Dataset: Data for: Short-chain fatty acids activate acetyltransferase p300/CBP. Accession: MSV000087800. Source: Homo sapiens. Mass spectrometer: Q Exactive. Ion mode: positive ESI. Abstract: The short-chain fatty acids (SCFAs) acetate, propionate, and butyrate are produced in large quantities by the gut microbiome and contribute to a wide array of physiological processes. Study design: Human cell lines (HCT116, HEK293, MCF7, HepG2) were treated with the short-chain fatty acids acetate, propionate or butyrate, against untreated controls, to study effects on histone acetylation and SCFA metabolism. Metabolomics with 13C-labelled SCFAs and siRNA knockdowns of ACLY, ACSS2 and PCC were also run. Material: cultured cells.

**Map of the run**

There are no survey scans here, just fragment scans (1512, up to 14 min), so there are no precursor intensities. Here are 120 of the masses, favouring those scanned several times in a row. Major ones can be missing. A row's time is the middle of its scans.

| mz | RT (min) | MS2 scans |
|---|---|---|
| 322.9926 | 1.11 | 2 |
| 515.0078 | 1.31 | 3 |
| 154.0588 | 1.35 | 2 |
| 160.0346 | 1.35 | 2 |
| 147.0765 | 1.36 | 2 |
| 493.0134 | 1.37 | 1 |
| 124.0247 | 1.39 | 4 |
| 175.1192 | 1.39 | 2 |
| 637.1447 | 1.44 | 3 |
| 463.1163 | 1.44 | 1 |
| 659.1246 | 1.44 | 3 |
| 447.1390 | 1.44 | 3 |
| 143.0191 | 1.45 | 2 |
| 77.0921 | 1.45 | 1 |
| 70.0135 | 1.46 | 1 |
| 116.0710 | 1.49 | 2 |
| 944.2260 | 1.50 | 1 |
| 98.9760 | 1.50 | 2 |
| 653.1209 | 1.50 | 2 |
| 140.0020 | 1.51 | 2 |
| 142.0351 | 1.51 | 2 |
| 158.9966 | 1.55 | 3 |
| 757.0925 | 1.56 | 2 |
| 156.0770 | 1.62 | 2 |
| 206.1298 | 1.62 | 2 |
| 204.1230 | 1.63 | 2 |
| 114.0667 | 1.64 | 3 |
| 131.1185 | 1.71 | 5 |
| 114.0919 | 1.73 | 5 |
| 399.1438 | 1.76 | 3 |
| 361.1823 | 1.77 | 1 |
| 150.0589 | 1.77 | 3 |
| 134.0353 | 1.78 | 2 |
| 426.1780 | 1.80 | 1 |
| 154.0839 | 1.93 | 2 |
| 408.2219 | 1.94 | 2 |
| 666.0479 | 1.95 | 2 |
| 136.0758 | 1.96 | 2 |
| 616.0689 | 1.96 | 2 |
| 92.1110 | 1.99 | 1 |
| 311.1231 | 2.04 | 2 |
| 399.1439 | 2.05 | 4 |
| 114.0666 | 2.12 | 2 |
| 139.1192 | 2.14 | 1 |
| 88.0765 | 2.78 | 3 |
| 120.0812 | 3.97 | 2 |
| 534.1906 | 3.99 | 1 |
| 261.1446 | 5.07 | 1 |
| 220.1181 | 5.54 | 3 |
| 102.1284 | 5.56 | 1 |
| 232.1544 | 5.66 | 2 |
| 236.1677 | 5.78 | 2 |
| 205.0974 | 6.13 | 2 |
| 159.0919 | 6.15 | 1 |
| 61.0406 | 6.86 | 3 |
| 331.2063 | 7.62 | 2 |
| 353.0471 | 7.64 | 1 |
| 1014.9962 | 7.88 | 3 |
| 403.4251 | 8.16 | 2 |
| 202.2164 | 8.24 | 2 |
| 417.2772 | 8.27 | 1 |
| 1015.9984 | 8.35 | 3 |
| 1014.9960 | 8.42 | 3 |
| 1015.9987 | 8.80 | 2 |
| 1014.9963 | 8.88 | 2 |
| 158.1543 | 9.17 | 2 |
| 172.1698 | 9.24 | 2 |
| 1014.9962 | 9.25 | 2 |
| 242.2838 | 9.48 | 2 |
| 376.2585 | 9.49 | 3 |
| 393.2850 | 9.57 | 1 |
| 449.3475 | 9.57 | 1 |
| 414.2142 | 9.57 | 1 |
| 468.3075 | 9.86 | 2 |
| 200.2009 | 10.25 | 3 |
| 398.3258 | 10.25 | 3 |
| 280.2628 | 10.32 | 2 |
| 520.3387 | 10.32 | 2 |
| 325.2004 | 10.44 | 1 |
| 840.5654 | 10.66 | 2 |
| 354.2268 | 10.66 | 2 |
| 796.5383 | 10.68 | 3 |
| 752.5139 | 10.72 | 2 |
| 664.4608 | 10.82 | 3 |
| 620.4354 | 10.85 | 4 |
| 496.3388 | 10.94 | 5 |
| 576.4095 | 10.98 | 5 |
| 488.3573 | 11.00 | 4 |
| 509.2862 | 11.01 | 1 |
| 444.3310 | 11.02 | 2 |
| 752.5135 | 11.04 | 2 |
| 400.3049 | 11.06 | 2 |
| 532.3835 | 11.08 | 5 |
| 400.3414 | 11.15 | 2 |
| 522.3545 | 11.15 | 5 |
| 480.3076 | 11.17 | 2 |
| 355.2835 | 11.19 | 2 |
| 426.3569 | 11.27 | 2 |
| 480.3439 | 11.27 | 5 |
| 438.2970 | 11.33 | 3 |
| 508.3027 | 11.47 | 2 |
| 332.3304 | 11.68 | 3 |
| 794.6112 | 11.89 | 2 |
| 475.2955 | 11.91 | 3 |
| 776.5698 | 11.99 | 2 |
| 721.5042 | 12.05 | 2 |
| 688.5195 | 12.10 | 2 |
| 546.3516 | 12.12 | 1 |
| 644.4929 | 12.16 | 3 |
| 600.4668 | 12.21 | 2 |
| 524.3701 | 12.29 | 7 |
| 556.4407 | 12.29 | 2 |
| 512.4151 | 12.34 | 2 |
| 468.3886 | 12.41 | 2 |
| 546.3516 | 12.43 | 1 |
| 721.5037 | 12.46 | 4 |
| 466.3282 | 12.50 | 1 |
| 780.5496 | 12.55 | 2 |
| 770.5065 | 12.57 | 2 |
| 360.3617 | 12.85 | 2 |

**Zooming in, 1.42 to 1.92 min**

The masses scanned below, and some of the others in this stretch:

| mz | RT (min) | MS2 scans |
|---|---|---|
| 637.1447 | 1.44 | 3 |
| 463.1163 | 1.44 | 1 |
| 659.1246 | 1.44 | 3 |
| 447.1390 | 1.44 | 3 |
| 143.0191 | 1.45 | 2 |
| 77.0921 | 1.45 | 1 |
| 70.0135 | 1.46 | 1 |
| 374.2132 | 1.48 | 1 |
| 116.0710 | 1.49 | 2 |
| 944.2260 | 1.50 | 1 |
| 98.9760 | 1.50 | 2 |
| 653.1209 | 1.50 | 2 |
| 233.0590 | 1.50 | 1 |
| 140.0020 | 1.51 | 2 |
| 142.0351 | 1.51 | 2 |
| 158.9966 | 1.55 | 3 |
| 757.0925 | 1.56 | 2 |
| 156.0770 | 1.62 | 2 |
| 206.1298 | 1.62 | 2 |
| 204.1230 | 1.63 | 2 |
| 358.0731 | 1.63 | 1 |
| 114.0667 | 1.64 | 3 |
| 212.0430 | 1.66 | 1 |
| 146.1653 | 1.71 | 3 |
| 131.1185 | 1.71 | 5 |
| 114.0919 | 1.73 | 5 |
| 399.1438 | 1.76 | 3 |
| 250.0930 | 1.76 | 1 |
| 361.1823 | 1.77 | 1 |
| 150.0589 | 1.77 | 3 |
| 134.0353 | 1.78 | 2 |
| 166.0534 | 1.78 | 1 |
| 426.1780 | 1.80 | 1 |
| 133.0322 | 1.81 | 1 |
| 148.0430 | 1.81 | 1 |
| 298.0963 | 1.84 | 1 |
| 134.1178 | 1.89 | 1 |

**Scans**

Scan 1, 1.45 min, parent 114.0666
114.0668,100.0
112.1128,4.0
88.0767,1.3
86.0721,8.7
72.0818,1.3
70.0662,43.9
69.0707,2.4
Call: Ion formula C4H8N3O+; adduct and structure open.

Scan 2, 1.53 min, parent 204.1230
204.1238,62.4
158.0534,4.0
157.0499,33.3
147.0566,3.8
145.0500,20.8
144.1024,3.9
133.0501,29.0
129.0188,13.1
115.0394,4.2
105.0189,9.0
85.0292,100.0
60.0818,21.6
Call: Ion formula C9H18NO4+; adduct and structure open.
Peak formulas, by exact mass: m/z 60.0818 C3H10N+ | m/z 85.0292 C4H5O2+ | m/z 105.0189 C3H5O4+ | m/z 115.0394 C5H7O3+ | m/z 133.0501 C5H9O4+ | m/z 145.0500 C6H9O4+ | m/z 204.1238 precursor
Candidates for C9H18NO4 [M+H]+, with the chance of each: Acetylcarnitine, CC(=O)OC(CC(=O)O)C[N+](C)(C)C (0.23) | something else (0.77)

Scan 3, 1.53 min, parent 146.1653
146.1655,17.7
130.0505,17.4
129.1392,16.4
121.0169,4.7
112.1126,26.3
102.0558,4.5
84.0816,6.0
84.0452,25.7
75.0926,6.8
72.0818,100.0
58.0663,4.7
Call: Best structure, with high confidence: spermidine, NCCCCNCCCN (C7H19N3, [M+H]+).
Peak formulas, by exact mass: m/z 58.0663 C3H8N+ | m/z 72.0818 C4H10N+ from *CCCCN | m/z 75.0926 C3H11N2+ | m/z 129.1392 C7H17N2+ | m/z 146.1655 precursor
Candidates for C7H19N3 [M+H]+, with the chance of each: spermidine, NCCCCNCCCN (0.92) | something else (0.08)

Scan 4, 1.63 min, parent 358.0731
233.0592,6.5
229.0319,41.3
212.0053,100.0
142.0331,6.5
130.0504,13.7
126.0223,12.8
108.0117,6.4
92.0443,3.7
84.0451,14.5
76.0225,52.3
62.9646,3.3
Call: Ion C10H20N3O7S2+, likely [M+H]+ of C10H19N3O7S2; structure open. Likely class: Carboxylic acids and derivatives.
Peak formulas, by exact mass: m/z 76.0225 C2H6NS+ | m/z 84.0451 C4H6NO+ | m/z 108.0117 C2H6NO2S+ | m/z 126.0223 C2H8NO3S+ | m/z 130.0504 C5H8NO3+ | m/z 142.0331 C6H8NOS+ | m/z 212.0053 C5H10NO4S2+ | m/z 229.0319 C5H13N2O4S2+ | m/z 233.0592 C8H13N2O4S+
Candidates for C10H19N3O7S2 [M+H]+, with the chance of each: NC(CCC(=O)NC(CS)C(=O)NCCS(=O)(=O)O)C(=O)O (in silico) (0.22) | something else (0.78)

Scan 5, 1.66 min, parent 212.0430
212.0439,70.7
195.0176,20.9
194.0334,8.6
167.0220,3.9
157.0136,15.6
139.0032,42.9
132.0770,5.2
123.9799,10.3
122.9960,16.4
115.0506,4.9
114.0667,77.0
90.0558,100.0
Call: Putatively Phosphocreatine (C4H10N3O5P, [M+H]+): CN(CC(=O)O)C(=N)NP(=O)(O)O.
Peak formulas, by exact mass: m/z 90.0558 C3H8NO2+ | m/z 114.0667 C4H8N3O+ | m/z 115.0506 C4H7N2O2+ from *C(=N)N(C)CC(=O)O | m/z 123.9799 CH3NO4P+ | m/z 132.0770 C4H10N3O2+ from *NC(=N)N(C)CC(=O)O | m/z 167.0220 C3H8N2O4P+ | m/z 194.0334 C4H9N3O4P+ | m/z 195.0176 C4H8N2O5P+ | m/z 212.0439 precursor

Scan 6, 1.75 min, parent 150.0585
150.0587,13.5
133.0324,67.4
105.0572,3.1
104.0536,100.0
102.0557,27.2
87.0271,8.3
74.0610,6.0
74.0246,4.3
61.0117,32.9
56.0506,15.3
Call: Methionine, C5H11NO2S, [M+H]+, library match (level 2). SMILES CSCCC(N)C(=O)O Stereochemistry is not determined.
Peak formulas, by exact mass: m/z 56.0506 C3H6N+ | m/z 61.0117 C2H5S+ | m/z 74.0246 C2H4NO2+ | m/z 74.0610 C3H8NO+ | m/z 87.0271 C4H7S+ | m/z 102.0557 C4H8NO2+ | m/z 104.0536 C4H10NS+ | m/z 133.0324 C5H9O2S+ | m/z 150.0587 precursor

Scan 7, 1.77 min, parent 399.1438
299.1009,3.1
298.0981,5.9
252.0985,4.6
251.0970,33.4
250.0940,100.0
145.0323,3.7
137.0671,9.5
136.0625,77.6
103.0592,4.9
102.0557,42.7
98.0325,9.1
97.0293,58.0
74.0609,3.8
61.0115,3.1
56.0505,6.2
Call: [M+H]+ of S-adenosyl-L-methionine (C15H22N6O5S); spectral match. C[S+](CCC(N)C(=O)[O-])CC1OC(n2cnc3c(N)ncnc32)C(O)C1O.
Peak formulas, by exact mass: m/z 56.0505 C3H6N+ | m/z 61.0115 C2H5S+ | m/z 74.0609 C3H8NO+ | m/z 97.0293 C5H5O2+ | m/z 102.0557 C4H8NO2+ | m/z 136.0625 C5H6N5+ protonated adenine | m/z 145.0323 C6H9O2S+ | m/z 250.0940 C10H12N5O3+ from *CC1OC(n2cnc3c(N)ncnc32)C(O)C1O | m/z 298.0981 C11H16N5O3S+

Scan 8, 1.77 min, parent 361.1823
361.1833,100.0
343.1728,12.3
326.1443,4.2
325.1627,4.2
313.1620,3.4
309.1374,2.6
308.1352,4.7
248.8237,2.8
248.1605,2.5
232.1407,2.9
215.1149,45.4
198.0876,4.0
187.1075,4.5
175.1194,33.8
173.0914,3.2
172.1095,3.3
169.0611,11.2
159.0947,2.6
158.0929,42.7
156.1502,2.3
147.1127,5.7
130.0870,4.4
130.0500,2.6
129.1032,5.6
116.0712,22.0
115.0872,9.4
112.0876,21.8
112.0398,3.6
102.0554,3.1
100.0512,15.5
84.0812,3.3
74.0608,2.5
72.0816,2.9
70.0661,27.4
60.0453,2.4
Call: Ion C13H25N6O6+, likely [M+H]+ of C13H24N6O6; structure open.
Peak formulas, by exact mass: m/z 60.0453 C2H6NO+ | m/z 70.0661 C4H8N+ | m/z 72.0816 C4H10N+ | m/z 74.0608 C3H8NO+ | m/z 84.0812 C5H10N+ | m/z 100.0512 C3H6N3O+ | m/z 112.0398 C5H6NO2+ | m/z 112.0876 C5H10N3+ | m/z 115.0872 C5H11N2O+ | m/z 116.0712 C5H10NO2+ | m/z 129.1032 C6H13N2O+ | m/z 130.0500 C5H8NO3+ | m/z 130.0870 C6H12NO2+ | m/z 147.1127 C6H15N2O2+ | m/z 156.1502 C8H18N3+ | m/z 158.0929 C6H12N3O2+ | m/z 169.0611 C7H9N2O3+ | m/z 172.1095 C7H14N3O2+ | m/z 175.1194 C6H15N4O2+ | m/z 198.0876 C8H12N3O3+ | m/z 215.1149 C8H15N4O3+ | m/z 232.1407 C8H18N5O3+ | m/z 308.1352 C13H18N5O4+ | m/z 313.1620 C12H21N6O4+ | m/z 325.1627 C13H21N6O4+ | m/z 343.1728 C13H23N6O5+ | m/z 361.1833 precursor

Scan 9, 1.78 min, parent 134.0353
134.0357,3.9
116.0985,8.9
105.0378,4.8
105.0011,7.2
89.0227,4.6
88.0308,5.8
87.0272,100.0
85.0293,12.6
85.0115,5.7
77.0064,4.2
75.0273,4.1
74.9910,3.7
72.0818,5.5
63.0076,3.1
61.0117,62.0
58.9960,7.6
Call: Ion C5H9O2S+, likely [M+H]+ of C5H8O2S; structure open. The selected precursor is its M+1 isotope peak.

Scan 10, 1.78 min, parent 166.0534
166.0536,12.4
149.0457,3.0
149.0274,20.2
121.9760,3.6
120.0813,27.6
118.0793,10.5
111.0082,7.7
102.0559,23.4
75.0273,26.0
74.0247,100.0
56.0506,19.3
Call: Neutral formula C5H11NO3S ([M+H]+); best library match Methionine sulfoxide, SMILES CS(=O)CCC(N)C(=O)O.
Peak formulas, by exact mass: m/z 56.0506 C3H6N+ | m/z 74.0247 C2H4NO2+ | m/z 102.0559 C4H8NO2+ from *CCC(N)C(=O)O | m/z 149.0274 C5H9O3S+ | m/z 166.0536 precursor

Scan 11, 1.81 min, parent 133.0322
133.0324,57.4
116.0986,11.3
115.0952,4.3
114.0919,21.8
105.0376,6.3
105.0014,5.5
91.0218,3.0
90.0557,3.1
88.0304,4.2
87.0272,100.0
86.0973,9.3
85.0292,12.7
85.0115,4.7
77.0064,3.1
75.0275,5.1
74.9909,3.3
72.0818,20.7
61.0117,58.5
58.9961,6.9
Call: Comes out with scan 6, and together they fit one molecule, C5H11NO2S, as [M+H]+ there and [M+H-NH3]+ here. That would make the ion C5H9O2S+.
Peak formulas, by exact mass: m/z 58.9961 C2H3S+ | m/z 61.0117 C2H5S+ | m/z 75.0275 C3H7S+ | m/z 85.0115 C4H5S+ | m/z 85.0292 C4H5O2+ | m/z 87.0272 C4H7S+ | m/z 105.0014 C3H5O2S+ | m/z 105.0376 C4H9OS+ | m/z 133.0324 precursor
Candidates for C5H8O2S [M+H]+, with the chance of each: 3-methylsulfanyloxolan-2-one, CSC1CCOC1=O (0.42) | something else (0.58)

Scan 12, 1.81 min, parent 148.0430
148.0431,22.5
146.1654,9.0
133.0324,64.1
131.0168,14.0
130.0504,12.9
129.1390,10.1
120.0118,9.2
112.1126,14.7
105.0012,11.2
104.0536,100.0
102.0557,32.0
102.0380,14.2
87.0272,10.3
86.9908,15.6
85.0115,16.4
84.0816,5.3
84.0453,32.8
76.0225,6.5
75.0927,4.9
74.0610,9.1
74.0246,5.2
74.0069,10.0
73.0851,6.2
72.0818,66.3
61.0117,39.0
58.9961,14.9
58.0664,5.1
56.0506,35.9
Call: Ion formula probably C5H10NO2S+.
Peak formulas, by exact mass: m/z 56.0506 C3H6N+ | m/z 58.0664 C3H8N+ | m/z 58.9961 C2H3S+ | m/z 61.0117 C2H5S+ | m/z 72.0818 C4H10N+ | m/z 74.0069 C2H4NS+ | m/z 74.0246 C2H4NO2+ | m/z 74.0610 C3H8NO+ | m/z 76.0225 C2H6NS+ | m/z 84.0453 C4H6NO+ | m/z 84.0816 C5H10N+ | m/z 85.0115 C4H5S+ | m/z 86.9908 C3H3OS+ | m/z 87.0272 C4H7S+ | m/z 102.0380 C4H8NS+ | m/z 102.0557 C4H8NO2+ | m/z 104.0536 C4H10NS+ | m/z 105.0012 C3H5O2S+ | m/z 120.0118 C3H6NO2S+ | m/z 131.0168 C5H7O2S+ | m/z 148.0431 precursor

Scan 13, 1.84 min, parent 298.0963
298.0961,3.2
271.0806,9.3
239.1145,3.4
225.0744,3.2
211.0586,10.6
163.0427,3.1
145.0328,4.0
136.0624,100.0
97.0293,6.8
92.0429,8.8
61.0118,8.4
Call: [M+H]+, C11H15N5O3S, CSCC1OC(n2cnc3c(N)ncnc32)C(O)C1O, 5'-methylthioadenosine [level 2].
Peak formulas, by exact mass: m/z 61.0118 C2H5S+ | m/z 97.0293 C5H5O2+ | m/z 136.0624 C5H6N5+ protonated adenine | m/z 145.0328 C6H9O2S+ | m/z 163.0427 C6H11O3S+ from *C1OC(CSC)C(O)C1O | m/z 298.0961 precursor

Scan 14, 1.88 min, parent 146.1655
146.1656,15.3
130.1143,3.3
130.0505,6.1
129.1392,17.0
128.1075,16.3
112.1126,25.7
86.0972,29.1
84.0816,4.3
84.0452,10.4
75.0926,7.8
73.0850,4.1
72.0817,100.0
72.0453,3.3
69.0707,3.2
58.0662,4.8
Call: [M+H]+ of C7H19N3: spermidine, NCCCCNCCCN, or an isomer much like it.
Peak formulas, by exact mass: m/z 58.0662 C3H8N+ | m/z 72.0817 C4H10N+ | m/z 75.0926 C3H11N2+ | m/z 86.0972 C5H12N+ | m/z 129.1392 C7H17N2+ | m/z 146.1656 precursor
Candidates for C7H19N3 [M+H]+, with the chance of each: spermidine, NCCCCNCCCN (0.45) | something else (0.55)

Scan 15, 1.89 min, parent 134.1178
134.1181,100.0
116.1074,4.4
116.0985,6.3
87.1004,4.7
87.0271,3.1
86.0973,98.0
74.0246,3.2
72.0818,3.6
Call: Ion formula C6H16NO2+; adduct and structure open.
Peak formulas, by exact mass: m/z 86.0973 C5H12N+ | m/z 116.1074 C6H14NO+ | m/z 134.1181 precursor

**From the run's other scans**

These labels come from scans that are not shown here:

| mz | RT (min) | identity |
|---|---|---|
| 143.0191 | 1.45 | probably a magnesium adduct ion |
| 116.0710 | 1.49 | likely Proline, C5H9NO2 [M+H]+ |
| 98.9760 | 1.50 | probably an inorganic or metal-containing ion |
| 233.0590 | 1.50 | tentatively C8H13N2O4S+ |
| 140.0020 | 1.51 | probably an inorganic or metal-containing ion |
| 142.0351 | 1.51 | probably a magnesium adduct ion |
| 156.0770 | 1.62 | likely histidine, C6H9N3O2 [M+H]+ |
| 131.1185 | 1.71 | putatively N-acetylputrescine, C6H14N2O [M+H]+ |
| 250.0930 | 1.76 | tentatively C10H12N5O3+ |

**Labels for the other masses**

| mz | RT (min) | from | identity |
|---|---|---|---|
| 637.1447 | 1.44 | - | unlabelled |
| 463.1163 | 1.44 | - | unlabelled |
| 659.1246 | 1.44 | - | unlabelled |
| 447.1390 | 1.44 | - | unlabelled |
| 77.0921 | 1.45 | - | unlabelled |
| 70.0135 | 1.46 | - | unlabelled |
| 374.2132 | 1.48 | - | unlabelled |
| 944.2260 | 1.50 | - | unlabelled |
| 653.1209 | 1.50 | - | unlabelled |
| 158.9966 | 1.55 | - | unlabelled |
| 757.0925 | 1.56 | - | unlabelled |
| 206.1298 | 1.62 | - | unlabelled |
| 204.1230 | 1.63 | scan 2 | C9H18NO4+ |
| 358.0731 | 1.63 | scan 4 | probably C10H19N3O7S2 [M+H]+ |
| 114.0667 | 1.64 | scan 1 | probably C4H8N3O+ |
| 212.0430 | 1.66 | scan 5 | putatively Phosphocreatine, C4H10N3O5P [M+H]+ |
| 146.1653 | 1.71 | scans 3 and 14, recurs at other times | spermidine, C7H19N3 [M+H]+ (perhaps background, or a peak's tail) |
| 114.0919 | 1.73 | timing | probably [M+H-NH3]+ of the molecule that gives 131.1185 (putatively N-acetylputrescine) |
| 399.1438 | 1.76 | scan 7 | putatively S-adenosyl-L-methionine, C15H22N6O5S [M+H]+ |
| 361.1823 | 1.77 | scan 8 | probably C13H24N6O6 [M+H]+ |
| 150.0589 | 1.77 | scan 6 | putatively Methionine, C5H11NO2S [M+H]+ |
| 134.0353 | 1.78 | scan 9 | perhaps an isotope peak of C5H9O2S+ |
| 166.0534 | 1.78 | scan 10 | putatively Methionine sulfoxide, C5H11NO3S [M+H]+ |
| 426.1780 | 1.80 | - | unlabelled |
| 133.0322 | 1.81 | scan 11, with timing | probably [M+H-NH3]+ of the molecule that gives 150.0589 (putatively Methionine) |
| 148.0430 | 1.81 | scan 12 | tentatively C5H10NO2S+ |
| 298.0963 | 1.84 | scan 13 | putatively 5'-methylthioadenosine, C11H15N5O3S [M+H]+ |
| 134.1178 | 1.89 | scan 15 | C6H16NO2+ |

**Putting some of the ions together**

- At 1.71 min, 2 masses probably come from one molecule, putatively N-acetylputrescine (C6H14N2O): 131.1185 [M+H]+ and 114.0919 [M+H-NH3]+.
- At 1.77 min, 2 masses probably come from one molecule, putatively Methionine (C5H11NO2S): 150.0589 [M+H]+ and 133.0322 [M+H-NH3]+.